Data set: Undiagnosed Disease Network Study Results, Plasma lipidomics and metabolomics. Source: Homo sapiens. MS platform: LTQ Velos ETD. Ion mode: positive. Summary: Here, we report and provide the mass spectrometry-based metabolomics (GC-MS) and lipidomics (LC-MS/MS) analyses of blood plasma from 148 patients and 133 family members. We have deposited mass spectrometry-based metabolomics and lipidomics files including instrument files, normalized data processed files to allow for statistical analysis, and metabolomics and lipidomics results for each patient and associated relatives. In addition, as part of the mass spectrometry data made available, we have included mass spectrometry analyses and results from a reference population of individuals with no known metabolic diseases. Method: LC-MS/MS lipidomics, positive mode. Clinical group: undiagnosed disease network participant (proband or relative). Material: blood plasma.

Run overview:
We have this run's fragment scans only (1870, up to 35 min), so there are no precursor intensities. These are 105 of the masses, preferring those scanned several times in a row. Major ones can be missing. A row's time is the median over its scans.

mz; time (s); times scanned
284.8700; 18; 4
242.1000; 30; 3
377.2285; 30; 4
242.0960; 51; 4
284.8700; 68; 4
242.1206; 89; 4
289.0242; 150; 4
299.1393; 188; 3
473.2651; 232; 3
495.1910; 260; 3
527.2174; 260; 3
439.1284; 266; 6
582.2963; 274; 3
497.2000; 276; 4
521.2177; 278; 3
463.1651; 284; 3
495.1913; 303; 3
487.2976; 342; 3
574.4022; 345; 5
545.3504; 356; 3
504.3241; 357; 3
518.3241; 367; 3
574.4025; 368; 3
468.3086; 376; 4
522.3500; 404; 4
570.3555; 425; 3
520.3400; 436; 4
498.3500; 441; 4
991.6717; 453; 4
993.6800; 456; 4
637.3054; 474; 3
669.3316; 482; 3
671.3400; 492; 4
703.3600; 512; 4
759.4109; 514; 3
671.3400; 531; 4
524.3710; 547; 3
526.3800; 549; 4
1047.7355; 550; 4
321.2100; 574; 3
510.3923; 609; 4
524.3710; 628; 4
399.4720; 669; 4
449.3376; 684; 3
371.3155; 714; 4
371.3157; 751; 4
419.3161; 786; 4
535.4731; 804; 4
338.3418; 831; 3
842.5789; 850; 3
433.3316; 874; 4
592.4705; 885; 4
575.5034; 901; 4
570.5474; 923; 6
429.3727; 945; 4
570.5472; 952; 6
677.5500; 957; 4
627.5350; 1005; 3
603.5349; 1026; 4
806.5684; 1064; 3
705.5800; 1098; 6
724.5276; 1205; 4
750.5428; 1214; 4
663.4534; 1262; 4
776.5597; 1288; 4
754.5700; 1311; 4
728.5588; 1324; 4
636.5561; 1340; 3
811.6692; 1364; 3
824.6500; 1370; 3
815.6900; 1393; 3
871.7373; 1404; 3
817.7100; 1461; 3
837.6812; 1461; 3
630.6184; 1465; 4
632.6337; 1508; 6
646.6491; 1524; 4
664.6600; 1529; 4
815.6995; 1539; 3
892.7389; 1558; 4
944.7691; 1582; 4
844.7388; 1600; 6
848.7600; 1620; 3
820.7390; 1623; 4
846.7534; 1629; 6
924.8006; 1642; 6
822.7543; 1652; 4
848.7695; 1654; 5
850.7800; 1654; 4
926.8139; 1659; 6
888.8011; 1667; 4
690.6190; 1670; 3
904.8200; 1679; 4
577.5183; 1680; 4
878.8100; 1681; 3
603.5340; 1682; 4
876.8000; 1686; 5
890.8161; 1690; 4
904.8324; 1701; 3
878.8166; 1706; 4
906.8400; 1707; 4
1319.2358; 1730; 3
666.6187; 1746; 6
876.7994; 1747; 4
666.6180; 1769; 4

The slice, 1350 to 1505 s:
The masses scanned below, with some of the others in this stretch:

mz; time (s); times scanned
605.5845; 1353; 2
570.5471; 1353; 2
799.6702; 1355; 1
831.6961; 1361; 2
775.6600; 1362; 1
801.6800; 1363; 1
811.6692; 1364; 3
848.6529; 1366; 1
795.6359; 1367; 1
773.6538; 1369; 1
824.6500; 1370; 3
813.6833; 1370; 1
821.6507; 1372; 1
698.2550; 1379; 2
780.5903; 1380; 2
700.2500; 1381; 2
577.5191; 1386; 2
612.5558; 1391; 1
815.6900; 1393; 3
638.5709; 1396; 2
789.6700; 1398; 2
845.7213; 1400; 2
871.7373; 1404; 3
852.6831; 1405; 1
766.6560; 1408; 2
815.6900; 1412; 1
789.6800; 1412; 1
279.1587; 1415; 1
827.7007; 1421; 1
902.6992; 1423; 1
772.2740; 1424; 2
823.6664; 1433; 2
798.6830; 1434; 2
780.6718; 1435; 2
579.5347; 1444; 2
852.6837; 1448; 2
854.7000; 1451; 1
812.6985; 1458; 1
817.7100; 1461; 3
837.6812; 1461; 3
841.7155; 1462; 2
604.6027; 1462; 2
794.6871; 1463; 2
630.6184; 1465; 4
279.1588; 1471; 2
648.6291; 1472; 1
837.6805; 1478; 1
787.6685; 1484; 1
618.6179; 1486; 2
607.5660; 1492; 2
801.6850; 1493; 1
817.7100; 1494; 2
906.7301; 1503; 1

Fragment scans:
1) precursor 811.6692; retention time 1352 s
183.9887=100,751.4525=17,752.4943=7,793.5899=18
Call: Composition C47H92N2O6P+; not identified further. This scan alone may not settle the call.

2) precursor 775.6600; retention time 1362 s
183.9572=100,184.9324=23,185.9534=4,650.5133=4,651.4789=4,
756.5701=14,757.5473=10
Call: Ion formula probably C44H90N2O6P+. The selected precursor is its M+2 isotope peak.

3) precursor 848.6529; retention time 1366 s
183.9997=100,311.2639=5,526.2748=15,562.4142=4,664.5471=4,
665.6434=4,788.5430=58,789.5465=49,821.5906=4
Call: Composition C50H91NO7P+; not identified further. This scan alone may not settle the call. Some main peaks are unassigned, so the spectrum may be mixed.

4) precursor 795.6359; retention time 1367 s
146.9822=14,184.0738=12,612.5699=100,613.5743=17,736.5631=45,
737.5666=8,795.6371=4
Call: Ion C44H89N2NaO6P+, likely [M+Na]+ of C44H89N2O6P; structure open. Likely class: Sphingolipids.
Peaks:
- m/z 146.9822 C2H5NaO4P+
- m/z 736.5631 C41H80NNaO6P+
- m/z 795.6371 precursor

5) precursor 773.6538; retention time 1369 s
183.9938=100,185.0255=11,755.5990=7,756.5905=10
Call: Appears at about the same time as scan 4, and together they fit one molecule, C44H89N2O6P, as [M+Na]+ there and [M+H]+ here. So this ion is probably C44H90N2O6P+.

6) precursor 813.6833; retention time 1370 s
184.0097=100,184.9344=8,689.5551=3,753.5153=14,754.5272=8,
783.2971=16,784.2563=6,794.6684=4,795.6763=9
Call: Ion formula probably C47H94N2O6P+. This scan alone may not settle the call.

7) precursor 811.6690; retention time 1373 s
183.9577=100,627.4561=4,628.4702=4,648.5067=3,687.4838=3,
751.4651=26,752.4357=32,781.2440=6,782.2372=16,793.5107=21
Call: Ion formula probably C47H92N2O6P+. This scan alone may not settle the call. Some main peaks are unassigned, so the spectrum may be mixed.

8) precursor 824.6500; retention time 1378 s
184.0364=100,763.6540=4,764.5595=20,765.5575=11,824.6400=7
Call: Ion C48H91NO7P+, likely [M+H]+ of C48H90NO7P; structure open. Likely class: Glycerophospholipids. This scan alone may not settle the call.
Peaks:
- m/z 184.0364 C4H11NO5P+

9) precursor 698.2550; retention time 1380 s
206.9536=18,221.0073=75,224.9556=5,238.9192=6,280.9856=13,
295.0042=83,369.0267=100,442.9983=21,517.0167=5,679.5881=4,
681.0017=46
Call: Likely siloxane background ion. This scan alone may not settle the call.

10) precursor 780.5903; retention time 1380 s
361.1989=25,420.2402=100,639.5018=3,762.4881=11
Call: Composition C45H83NO7P+; not identified further. This scan alone may not settle the call.

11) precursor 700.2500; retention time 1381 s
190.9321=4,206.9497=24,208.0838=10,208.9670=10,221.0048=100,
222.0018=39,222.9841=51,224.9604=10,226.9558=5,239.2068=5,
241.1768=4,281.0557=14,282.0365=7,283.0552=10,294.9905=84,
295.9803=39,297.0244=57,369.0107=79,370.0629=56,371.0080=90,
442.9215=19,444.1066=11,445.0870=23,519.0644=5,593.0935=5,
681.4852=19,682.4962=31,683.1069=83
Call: Likely siloxane background ion. This scan alone may not settle the call.

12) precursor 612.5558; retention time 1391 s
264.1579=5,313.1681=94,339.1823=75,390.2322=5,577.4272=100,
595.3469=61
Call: Ion formula probably C37H74NO5+. Some main peaks are unassigned, so the spectrum may be mixed.

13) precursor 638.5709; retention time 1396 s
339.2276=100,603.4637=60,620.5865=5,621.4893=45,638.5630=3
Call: Ion formula probably C39H76NO5+. This scan alone may not settle the call. Some main peaks are unassigned, so the spectrum may be mixed.

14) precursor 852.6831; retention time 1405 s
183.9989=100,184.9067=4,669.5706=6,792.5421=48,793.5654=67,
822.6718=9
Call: Ion formula probably C50H95NO7P+. This scan alone may not settle the call. Some main peaks are unassigned, so the spectrum may be mixed.

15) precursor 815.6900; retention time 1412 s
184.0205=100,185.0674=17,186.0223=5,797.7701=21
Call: Ion formula probably C47H94N2O6P+. The selected precursor is its M+2 isotope peak.

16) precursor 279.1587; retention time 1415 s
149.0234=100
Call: Ion C16H23O4+, likely [M+H]+ of C16H22O4; structure open. Likely class: Benzene and substituted derivatives.
Structure candidates for C16H22O4 [M+H]+, most likely first:
- Dibutyl phthalate, CCCCOC(=O)c1ccccc1C(=O)OCCCC, p=27%
- Diisobutyl phthalate, CC(C)COC(=O)c1ccccc1C(=O)OCC(C)C, p=6%
- Octyl hydrogen phthalate, CCCCCCCCOC(=O)c1ccccc1C(=O)O, p=6%
- none of these, p=61%
Peaks:
- m/z 149.0234 C8H5O3+

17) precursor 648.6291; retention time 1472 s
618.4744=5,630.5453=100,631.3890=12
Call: Composition C42H82NO3+; not identified further. This scan alone may not settle the call. Some main peaks are unassigned, so the spectrum may be mixed.

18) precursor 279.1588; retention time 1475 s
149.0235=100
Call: Ion C16H23O4+, likely [M+H]+ of C16H22O4; structure open. Likely class: Benzene and substituted derivatives. This scan alone may not settle the call.
Structure candidates for C16H22O4 [M+H]+, most likely first:
- Dibutyl phthalate, CCCCOC(=O)c1ccccc1C(=O)OCCCC, p=25%
- Diisobutyl phthalate, CC(C)COC(=O)c1ccccc1C(=O)OCC(C)C, p=7%
- Octyl hydrogen phthalate, CCCCCCCCOC(=O)c1ccccc1C(=O)O, p=6%
- none of these, p=62%
Peaks:
- m/z 149.0235 C8H5O3+

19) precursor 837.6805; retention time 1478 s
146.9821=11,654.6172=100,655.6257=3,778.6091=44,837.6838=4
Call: Probably SM 42:1;O2, C47H95N2O6P, as [M+Na]+.
Peaks:
- m/z 146.9821 C2H5NaO4P+
- m/z 778.6091 C44H86NNaO6P+
- m/z 837.6838 precursor

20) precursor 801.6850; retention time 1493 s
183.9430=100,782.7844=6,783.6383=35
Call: Ion formula probably C46H94N2O6P+. This scan alone may not settle the call. Some main peaks are unassigned, so the spectrum may be mixed.

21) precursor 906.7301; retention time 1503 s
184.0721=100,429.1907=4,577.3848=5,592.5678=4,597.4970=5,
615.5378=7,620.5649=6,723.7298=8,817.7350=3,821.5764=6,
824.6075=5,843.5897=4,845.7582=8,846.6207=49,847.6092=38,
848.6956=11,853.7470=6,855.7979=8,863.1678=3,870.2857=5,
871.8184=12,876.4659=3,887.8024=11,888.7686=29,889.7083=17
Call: Ion formula probably C54H101NO7P+.

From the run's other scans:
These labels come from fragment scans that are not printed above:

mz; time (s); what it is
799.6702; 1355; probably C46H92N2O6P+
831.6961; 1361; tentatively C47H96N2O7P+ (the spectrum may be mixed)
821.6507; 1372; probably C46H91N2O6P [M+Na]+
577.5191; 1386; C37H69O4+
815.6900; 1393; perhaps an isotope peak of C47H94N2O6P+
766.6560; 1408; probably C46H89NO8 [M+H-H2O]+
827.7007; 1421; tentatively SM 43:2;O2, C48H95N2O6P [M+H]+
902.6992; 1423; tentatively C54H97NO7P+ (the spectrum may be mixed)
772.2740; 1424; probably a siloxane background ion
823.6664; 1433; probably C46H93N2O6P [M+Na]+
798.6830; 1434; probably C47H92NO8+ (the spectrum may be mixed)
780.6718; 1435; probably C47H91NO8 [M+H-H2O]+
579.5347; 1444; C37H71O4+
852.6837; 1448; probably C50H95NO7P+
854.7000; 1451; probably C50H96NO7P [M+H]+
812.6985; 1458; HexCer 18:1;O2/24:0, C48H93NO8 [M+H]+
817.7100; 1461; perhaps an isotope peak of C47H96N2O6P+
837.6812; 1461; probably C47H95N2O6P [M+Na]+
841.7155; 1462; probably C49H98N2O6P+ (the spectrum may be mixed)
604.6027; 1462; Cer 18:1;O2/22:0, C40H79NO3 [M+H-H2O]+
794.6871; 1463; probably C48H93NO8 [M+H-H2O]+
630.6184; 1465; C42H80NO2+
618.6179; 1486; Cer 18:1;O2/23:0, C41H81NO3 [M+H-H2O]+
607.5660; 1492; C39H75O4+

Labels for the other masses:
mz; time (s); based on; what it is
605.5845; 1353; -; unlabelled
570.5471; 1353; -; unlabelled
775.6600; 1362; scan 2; perhaps an isotope peak of C44H90N2O6P+
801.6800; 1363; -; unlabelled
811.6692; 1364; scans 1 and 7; probably C47H92N2O6P+
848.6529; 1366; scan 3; probably C50H91NO7P+ (the spectrum may be mixed)
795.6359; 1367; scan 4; probably C44H89N2O6P [M+Na]+
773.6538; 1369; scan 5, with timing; probably [M+H]+ of the molecule that gives 795.6359 (C44H89N2O6P)
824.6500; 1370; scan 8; probably C48H90NO7P [M+H]+
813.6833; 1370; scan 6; tentatively C47H94N2O6P+
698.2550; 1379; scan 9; probably a siloxane background ion
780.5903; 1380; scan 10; probably C45H83NO7P+
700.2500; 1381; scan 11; probably a siloxane background ion
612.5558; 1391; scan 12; tentatively C37H74NO5+ (the spectrum may be mixed)
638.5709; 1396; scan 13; tentatively C39H76NO5+ (the spectrum may be mixed)
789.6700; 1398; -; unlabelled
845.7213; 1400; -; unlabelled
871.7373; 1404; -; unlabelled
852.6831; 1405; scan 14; tentatively C50H95NO7P+ (the spectrum may be mixed)
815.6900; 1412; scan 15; perhaps an isotope peak of C47H94N2O6P+
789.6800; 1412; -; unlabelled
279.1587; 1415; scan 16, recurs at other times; probably C16H22O4 [M+H]+ (perhaps background, or a peak's tail)
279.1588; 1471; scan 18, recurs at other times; probably C16H22O4 [M+H]+ (perhaps background, or a peak's tail)
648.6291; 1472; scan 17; probably C42H82NO3+ (the spectrum may be mixed)
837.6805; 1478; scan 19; likely SM 42:1;O2, C47H95N2O6P [M+Na]+
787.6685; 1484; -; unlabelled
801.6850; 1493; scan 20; tentatively C46H94N2O6P+ (the spectrum may be mixed)
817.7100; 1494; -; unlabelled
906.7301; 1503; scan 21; tentatively C54H101NO7P+

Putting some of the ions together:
- At 1367 s, 2 masses probably come from one molecule, C44H89N2O6P: 795.6359 [M+Na]+ and 773.6538 [M+H]+.